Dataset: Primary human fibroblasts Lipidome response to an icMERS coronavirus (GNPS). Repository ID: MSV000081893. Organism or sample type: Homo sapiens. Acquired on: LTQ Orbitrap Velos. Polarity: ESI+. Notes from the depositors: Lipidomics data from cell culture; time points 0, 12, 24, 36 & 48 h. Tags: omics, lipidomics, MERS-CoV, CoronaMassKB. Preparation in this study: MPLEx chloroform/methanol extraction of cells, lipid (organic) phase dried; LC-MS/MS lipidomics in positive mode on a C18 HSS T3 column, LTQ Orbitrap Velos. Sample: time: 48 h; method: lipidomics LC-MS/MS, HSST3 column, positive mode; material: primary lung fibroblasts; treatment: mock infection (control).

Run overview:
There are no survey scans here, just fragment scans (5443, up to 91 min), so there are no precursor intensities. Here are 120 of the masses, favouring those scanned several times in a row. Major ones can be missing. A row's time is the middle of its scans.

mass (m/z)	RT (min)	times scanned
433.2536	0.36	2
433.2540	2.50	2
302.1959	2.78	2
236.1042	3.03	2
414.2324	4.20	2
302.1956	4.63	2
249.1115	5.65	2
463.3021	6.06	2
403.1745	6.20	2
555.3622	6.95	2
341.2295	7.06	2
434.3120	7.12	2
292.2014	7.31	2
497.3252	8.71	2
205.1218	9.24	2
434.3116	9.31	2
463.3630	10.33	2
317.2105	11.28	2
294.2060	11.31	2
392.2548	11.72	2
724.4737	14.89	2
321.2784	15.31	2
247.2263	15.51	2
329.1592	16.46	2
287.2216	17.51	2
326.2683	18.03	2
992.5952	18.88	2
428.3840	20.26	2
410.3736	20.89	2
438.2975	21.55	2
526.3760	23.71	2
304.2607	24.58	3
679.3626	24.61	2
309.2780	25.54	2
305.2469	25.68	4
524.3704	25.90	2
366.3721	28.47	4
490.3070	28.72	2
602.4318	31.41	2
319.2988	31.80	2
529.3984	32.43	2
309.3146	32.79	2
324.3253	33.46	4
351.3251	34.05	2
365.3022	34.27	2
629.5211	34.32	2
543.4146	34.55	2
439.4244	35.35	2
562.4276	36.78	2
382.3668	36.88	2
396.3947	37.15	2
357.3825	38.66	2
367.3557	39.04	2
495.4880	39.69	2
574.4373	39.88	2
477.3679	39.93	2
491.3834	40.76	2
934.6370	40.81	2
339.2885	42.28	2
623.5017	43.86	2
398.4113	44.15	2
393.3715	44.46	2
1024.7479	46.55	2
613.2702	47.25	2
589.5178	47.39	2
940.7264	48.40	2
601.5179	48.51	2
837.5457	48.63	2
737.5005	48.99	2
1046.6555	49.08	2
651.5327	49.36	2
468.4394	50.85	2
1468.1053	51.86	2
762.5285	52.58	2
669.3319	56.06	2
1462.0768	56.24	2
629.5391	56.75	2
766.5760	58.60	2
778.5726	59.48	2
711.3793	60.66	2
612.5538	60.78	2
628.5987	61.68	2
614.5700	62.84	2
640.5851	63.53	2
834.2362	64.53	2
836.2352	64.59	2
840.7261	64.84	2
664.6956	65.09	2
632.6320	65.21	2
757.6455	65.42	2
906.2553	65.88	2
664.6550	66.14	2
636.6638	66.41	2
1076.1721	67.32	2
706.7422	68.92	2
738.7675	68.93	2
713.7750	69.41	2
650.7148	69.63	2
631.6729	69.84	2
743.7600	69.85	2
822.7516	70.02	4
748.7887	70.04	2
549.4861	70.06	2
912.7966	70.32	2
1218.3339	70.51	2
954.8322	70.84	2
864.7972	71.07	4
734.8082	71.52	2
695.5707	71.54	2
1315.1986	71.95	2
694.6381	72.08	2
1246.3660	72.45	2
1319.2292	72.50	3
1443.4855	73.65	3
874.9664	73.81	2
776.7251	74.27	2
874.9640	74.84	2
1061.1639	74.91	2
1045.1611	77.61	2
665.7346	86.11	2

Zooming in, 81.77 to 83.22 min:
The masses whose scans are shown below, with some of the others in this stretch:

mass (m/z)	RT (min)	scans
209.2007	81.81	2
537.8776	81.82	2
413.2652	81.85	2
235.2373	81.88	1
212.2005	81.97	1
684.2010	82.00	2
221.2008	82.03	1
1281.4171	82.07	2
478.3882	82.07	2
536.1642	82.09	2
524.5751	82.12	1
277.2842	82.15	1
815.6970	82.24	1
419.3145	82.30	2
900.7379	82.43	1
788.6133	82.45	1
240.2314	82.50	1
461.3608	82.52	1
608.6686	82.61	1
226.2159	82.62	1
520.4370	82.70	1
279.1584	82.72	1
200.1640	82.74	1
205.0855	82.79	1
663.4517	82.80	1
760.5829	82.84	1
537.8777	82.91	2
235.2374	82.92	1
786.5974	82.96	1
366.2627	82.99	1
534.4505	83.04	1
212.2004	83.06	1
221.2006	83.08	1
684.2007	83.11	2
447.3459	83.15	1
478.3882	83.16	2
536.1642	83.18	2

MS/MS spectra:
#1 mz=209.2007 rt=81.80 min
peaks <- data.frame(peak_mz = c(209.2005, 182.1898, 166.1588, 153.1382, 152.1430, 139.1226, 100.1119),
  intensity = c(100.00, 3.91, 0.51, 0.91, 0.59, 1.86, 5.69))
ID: C13H25N2+; most likely C13H24N2 as [M+H]+. No structure assigned.
Annotated peaks: m/z 209.2005 C13H25N2+ (precursor); m/z 182.1898 C12H24N+ (HCN lost); m/z 166.1588 C11H20N+ (C2H5N lost); m/z 153.1382 C9H17N2+ (C4H8 lost); m/z 152.1430 C10H18N+ (C3H7N lost); m/z 139.1226 C8H15N2+ (C5H10 lost); m/z 100.1119 C6H14N+ (C7H11N lost)

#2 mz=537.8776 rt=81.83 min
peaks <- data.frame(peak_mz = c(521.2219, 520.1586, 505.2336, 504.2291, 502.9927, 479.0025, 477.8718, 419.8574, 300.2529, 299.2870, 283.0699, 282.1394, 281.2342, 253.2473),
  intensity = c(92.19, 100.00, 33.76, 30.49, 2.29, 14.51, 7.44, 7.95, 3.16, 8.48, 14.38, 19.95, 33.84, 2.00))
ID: Reads as inorganic or metal-containing ion. A better scan would help confirm this.

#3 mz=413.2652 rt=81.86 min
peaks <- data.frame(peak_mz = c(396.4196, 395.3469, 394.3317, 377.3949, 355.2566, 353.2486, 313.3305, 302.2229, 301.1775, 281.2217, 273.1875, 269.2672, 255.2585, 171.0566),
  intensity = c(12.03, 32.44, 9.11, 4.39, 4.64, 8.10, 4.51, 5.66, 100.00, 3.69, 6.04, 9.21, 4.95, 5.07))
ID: Ion formula probably C24H38NaO4+.
Annotated peaks: m/z 353.2486 C24H33O2+

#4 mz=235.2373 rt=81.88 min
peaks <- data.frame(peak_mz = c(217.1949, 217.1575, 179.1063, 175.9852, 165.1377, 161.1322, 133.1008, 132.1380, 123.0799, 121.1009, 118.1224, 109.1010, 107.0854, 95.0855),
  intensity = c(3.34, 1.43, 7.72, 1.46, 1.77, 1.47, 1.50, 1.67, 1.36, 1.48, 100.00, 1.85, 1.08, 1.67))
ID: The ion is C12H31N2O2+.
Annotated peaks: m/z 118.1224 C6H16NO+ (C6H15NO lost)

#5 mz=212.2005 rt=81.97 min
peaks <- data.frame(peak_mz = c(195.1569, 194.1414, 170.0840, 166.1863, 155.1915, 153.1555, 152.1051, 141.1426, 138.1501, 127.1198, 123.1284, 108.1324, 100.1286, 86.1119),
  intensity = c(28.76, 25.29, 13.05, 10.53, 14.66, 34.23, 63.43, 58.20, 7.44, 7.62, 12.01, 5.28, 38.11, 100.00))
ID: Ion formula probably C13H26NO+. Much of the strong signal is not assigned to this ion.

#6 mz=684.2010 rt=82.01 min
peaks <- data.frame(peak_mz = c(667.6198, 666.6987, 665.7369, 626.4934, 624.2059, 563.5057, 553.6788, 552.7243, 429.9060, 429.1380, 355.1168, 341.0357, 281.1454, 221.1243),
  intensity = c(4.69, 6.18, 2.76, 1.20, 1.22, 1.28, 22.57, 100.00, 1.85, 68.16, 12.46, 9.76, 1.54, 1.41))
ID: Reads as siloxane background ion. A better scan would help confirm this.

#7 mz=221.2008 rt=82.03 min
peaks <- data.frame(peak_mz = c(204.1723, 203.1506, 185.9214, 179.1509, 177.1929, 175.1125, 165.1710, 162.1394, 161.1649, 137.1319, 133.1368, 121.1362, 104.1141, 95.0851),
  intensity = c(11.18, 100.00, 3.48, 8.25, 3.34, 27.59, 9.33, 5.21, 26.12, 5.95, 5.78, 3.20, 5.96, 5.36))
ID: Small ions: 137.1319 C10H17+, 95.0851 C7H11+. Formula: undetermined. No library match.

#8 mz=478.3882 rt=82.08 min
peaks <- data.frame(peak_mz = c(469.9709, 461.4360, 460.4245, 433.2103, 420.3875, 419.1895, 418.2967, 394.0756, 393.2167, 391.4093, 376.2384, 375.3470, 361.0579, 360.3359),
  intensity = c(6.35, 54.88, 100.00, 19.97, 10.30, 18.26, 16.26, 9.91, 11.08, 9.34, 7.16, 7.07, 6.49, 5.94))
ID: Ion formula probably C29H52NO4+. A better scan would help confirm this. Much of the strong signal is not assigned to this ion.

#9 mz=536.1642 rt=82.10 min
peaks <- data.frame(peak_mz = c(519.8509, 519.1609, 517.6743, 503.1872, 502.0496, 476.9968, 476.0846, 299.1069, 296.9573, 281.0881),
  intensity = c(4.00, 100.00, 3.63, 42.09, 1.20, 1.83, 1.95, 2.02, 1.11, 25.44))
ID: Reads as siloxane background ion. A better scan would help confirm this.

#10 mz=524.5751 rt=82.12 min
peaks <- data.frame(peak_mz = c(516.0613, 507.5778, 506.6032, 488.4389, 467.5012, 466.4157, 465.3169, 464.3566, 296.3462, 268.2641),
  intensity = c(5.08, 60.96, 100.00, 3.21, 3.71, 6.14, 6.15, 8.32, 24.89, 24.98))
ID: Reads as inorganic or metal-containing ion.

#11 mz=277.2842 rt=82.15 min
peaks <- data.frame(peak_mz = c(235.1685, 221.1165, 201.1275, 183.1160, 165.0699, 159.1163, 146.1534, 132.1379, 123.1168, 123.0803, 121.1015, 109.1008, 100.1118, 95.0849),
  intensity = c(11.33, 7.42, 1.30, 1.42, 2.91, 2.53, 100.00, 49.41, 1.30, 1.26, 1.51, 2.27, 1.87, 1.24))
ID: Small ions: 146.1534 C8H20NO+, 132.1379 C7H18NO+. Formula: undetermined. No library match.

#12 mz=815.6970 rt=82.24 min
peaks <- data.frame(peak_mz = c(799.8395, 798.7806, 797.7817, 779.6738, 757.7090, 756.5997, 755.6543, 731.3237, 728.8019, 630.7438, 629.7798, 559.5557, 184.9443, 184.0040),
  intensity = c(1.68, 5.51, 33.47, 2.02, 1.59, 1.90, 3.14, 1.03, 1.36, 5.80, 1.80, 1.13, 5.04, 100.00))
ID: Ion formula probably C47H96N2O6P+.

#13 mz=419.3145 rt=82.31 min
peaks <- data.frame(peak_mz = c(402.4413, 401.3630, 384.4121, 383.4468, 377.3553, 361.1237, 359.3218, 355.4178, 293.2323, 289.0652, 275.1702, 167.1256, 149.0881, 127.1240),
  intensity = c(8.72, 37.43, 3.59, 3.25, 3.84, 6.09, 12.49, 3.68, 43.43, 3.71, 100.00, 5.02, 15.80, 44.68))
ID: Ion formula probably C26H43O4+. A better scan would help confirm this. Much of the strong signal is not assigned to this ion.

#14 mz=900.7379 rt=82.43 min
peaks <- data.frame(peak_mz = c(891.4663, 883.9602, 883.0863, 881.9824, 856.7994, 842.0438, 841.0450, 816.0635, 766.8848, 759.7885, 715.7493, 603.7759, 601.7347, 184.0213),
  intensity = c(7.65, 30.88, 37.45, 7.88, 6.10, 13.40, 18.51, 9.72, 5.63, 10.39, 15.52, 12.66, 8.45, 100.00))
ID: Ion formula probably C52H103NO8P+. A better scan would help confirm this.

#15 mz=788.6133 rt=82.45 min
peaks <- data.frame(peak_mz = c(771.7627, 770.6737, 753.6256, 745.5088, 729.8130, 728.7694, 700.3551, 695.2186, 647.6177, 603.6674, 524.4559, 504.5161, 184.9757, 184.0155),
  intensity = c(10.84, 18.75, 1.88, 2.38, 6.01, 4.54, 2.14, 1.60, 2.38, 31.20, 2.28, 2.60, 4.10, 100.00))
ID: Tentatively the lipid PC 36:1 (C44H86NO8P, [M+H]+).
Annotated peaks: m/z 184.0155 C7H7NO3P+

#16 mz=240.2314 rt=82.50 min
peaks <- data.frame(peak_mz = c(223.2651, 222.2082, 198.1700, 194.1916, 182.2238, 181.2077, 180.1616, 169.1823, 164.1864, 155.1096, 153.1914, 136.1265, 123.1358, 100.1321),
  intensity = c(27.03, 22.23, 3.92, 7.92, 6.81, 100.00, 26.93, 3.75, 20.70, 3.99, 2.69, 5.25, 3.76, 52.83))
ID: Ion formula probably C15H30NO+. A better scan would help confirm this. Much of the strong signal is not assigned to this ion.

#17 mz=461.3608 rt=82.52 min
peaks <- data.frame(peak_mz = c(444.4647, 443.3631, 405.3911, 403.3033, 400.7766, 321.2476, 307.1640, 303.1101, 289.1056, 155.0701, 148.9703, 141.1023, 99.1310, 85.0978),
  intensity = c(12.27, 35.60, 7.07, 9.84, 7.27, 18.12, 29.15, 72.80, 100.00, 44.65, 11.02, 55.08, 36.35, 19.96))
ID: Ion formula probably C29H49O4+. A better scan would help confirm this. Much of the strong signal is not assigned to this ion.

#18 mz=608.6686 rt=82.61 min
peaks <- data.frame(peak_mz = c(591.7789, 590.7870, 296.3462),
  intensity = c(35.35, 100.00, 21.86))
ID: Reads as inorganic or metal-containing ion. A better scan would help confirm this.

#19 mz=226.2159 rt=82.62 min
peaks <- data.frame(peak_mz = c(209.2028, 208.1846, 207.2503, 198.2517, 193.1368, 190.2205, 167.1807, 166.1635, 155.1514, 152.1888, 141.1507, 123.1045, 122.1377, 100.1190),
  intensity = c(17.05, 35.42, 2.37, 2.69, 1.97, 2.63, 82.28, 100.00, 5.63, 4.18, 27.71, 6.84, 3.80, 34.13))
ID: Ion formula probably C14H28NO+. Much of the strong signal is not assigned to this ion.

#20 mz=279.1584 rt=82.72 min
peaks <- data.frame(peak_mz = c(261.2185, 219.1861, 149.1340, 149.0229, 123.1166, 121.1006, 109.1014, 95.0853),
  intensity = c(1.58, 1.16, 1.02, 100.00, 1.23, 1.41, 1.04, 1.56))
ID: [M+H]+ of C16H22O4; a weak lead is Dibutyl phthalate, CCCCOC(=O)c1ccccc1C(=O)OCCCC or something close to it. Likely class: Benzene and substituted derivatives.
Annotated peaks: m/z 149.0229 C8H5O3+ (C8H18O lost)

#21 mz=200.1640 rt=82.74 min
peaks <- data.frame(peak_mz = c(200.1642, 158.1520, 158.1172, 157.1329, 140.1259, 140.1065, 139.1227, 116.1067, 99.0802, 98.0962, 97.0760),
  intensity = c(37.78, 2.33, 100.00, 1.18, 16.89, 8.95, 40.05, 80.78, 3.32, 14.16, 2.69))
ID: C11H22NO2+; most likely C11H21NO2 as [M+H]+. No structure assigned.
Annotated peaks: m/z 200.1642 C11H22NO2+ (precursor); m/z 158.1172 C8H16NO2+ (C3H6 lost); m/z 140.1065 C8H14NO+ (C3H8O lost); m/z 116.1067 C6H14NO+ (C5H8O lost); m/z 98.0962 C6H12N+ (C5H10O2 lost)

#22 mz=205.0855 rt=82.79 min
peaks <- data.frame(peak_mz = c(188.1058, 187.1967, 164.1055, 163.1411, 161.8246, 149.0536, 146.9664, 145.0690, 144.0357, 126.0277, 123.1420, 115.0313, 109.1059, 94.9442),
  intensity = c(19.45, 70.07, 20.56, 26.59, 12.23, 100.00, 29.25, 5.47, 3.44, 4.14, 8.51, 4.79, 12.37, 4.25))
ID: Ion formula probably C12H13O3+. A better scan would help confirm this. Much of the strong signal is not assigned to this ion.

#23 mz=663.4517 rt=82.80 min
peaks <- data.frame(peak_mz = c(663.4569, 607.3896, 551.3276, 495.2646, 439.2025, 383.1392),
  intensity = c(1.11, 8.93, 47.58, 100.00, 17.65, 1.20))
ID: Level 2: Tris(2,4-di-tert-butylphenyl)phosphate | C42H63O4P | [M+H]+ | CC(C)(C)c1ccc(OP(=O)(Oc2ccc(C(C)(C)C)cc2C(C)(C)C)Oc2ccc(C(C)(C)C)cc2C(C)(C)C)c(C(C)(C)C)c1.
Annotated peaks: m/z 663.4569 C42H64O4P+ (precursor); m/z 607.3896 C38H56O4P+ (C4H8 lost); m/z 551.3276 C34H48O4P+ (C8H16 lost); m/z 495.2646 C30H40O4P+ (C12H24 lost); m/z 439.2025 C26H32O4P+; m/z 383.1392 C22H24O4P+

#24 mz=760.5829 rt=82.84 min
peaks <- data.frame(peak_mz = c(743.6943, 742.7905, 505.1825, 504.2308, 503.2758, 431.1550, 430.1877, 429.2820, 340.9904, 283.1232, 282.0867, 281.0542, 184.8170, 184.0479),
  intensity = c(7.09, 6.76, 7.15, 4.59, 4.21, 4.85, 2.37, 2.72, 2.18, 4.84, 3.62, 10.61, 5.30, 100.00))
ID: Ion formula probably C42H83NO8P+.

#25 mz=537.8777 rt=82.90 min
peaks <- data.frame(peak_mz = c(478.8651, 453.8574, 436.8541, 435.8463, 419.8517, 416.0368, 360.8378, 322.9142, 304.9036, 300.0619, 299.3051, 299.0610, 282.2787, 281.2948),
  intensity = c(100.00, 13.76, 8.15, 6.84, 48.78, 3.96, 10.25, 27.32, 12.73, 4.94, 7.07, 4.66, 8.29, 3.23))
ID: Reads as inorganic or metal-containing ion.

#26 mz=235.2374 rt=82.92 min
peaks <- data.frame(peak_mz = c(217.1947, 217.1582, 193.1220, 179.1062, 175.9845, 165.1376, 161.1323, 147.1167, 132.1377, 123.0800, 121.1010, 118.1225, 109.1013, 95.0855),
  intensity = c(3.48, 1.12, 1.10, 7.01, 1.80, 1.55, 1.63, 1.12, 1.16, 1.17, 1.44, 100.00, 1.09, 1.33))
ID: The ion is C12H31N2O2+.
Annotated peaks: m/z 118.1225 C6H16NO+ (C6H15NO lost)

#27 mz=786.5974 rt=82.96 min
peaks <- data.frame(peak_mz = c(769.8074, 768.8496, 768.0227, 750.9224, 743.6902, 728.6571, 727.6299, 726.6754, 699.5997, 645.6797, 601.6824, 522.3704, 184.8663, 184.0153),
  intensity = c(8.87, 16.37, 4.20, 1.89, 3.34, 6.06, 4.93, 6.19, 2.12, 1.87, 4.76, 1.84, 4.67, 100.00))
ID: Ion formula probably C44H85NO8P+.
Annotated peaks: m/z 184.0153 C7H7NO3P+

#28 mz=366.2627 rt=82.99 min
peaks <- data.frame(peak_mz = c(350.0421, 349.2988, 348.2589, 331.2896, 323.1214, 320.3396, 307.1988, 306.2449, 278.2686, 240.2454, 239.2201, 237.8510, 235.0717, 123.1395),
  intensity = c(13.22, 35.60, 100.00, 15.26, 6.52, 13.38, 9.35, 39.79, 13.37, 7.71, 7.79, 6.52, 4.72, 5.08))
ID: Ion formula probably C21H36NO4+. Much of the strong signal is not assigned to this ion.

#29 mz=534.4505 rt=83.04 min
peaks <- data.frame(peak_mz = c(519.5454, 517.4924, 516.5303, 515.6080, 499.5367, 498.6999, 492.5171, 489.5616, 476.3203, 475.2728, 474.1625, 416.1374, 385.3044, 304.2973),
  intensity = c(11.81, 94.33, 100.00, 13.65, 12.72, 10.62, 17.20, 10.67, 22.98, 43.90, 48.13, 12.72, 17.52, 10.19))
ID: Ion formula probably C33H60NO4+.

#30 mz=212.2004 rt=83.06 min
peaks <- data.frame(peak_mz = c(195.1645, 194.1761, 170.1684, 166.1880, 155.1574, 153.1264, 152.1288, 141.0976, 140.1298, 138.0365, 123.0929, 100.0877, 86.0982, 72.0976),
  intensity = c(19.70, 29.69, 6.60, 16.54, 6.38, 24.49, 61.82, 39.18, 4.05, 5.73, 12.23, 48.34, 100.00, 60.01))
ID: Ion formula probably C13H26NO+. Much of the strong signal is not assigned to this ion.

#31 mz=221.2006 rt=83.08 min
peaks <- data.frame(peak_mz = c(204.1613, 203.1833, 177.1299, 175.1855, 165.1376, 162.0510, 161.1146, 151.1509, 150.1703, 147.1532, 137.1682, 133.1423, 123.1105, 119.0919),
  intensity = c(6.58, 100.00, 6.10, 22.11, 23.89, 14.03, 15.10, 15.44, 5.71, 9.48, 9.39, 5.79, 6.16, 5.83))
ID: Mass differences fit C4H8 to 165.1376. Small ions: 165.1376 C10H17N2+. Formula: undetermined. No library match.

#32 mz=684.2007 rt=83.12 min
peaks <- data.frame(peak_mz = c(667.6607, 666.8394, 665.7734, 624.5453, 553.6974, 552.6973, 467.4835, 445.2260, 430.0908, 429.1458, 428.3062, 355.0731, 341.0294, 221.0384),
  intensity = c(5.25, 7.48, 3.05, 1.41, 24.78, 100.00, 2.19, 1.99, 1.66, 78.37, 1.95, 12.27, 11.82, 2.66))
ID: Reads as siloxane background ion. A better scan would help confirm this.

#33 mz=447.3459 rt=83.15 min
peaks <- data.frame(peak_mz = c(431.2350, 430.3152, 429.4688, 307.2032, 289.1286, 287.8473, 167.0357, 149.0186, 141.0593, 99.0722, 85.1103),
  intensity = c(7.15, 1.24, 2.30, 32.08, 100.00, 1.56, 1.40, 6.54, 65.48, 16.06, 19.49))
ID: Ion formula probably C28H47O4+. A better scan would help confirm this. Much of the strong signal is not assigned to this ion.

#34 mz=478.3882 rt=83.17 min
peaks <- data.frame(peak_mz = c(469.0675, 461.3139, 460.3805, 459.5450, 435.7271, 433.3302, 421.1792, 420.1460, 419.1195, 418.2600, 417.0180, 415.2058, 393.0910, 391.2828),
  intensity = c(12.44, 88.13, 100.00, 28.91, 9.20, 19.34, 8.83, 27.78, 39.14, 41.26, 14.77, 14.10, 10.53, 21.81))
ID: The ion is C29H52NO4+. Much of the strong signal is not assigned to this ion.

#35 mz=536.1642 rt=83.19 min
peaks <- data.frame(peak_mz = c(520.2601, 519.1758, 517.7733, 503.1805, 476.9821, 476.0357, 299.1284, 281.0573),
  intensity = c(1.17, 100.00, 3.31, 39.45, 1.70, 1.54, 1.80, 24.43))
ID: Reads as siloxane background ion. A better scan would help confirm this.

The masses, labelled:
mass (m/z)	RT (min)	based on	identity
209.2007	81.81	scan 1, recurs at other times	probably C13H24N2 [M+H]+ (perhaps background, or a peak's tail)
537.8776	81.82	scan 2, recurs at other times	probably an inorganic or metal-containing ion (perhaps background, or a peak's tail)
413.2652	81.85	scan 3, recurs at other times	tentatively C24H38NaO4+ (perhaps background, or a peak's tail)
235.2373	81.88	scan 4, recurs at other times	C12H31N2O2+ (perhaps background, or a peak's tail)
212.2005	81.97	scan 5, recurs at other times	tentatively C13H26NO+ (the spectrum may be mixed) (perhaps background, or a peak's tail)
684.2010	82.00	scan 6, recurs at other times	probably a siloxane background ion (perhaps background, or a peak's tail)
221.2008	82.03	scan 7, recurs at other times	unknown (perhaps background, or a peak's tail)
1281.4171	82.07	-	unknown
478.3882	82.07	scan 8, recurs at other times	tentatively C29H52NO4+ (the spectrum may be mixed) (perhaps background, or a peak's tail)
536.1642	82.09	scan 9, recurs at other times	probably a siloxane background ion (perhaps background, or a peak's tail)
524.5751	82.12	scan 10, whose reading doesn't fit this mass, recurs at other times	unknown (perhaps background, or a peak's tail)
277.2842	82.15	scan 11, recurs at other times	unknown (perhaps background, or a peak's tail)
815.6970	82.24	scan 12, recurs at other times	tentatively C47H96N2O6P+ (perhaps background, or a peak's tail)
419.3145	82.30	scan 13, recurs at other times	tentatively C26H43O4+ (the spectrum may be mixed) (perhaps background, or a peak's tail)
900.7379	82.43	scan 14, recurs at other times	tentatively C52H103NO8P+ (perhaps background, or a peak's tail)
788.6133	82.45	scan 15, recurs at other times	tentatively PC 36:1, C44H86NO8P [M+H]+ (perhaps background, or a peak's tail)
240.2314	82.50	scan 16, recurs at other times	tentatively C15H30NO+ (the spectrum may be mixed) (perhaps background, or a peak's tail)
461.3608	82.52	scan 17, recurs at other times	tentatively C29H49O4+ (the spectrum may be mixed) (perhaps background, or a peak's tail)
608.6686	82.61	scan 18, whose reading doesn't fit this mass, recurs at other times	unknown (perhaps background, or a peak's tail)
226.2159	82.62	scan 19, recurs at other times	tentatively C14H28NO+ (the spectrum may be mixed) (perhaps background, or a peak's tail)
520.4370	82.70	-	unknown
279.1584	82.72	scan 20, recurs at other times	tentatively Dibutyl phthalate or an isomer, C16H22O4 [M+H]+, usually a lab contaminant (perhaps background, or a peak's tail)
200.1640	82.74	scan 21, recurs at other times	probably C11H21NO2 [M+H]+ (perhaps background, or a peak's tail)
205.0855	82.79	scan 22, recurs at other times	tentatively C12H13O3+ (the spectrum may be mixed) (perhaps background, or a peak's tail)
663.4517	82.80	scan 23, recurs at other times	putatively Tris(2,4-di-tert-butylphenyl)phosphate, C42H63O4P [M+H]+, usually a lab contaminant (perhaps background, or a peak's tail)
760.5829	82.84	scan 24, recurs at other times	tentatively C42H83NO8P+ (perhaps background, or a peak's tail)
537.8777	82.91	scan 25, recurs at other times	probably an inorganic or metal-containing ion (perhaps background, or a peak's tail)
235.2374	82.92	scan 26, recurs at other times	C12H31N2O2+ (perhaps background, or a peak's tail)
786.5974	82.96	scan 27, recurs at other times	tentatively C44H85NO8P+ (perhaps background, or a peak's tail)
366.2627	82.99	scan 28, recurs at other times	tentatively C21H36NO4+ (the spectrum may be mixed) (perhaps background, or a peak's tail)
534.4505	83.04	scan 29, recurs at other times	tentatively C33H60NO4+ (perhaps background, or a peak's tail)
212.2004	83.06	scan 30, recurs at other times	tentatively C13H26NO+ (the spectrum may be mixed) (perhaps background, or a peak's tail)
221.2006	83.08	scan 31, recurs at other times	unknown (perhaps background, or a peak's tail)
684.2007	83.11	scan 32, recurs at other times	probably a siloxane background ion (perhaps background, or a peak's tail)
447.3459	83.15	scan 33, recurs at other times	tentatively C28H47O4+ (the spectrum may be mixed) (perhaps background, or a peak's tail)
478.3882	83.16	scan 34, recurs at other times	probably C29H52NO4+ (the spectrum may be mixed) (perhaps background, or a peak's tail)
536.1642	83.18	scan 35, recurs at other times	probably a siloxane background ion (perhaps background, or a peak's tail)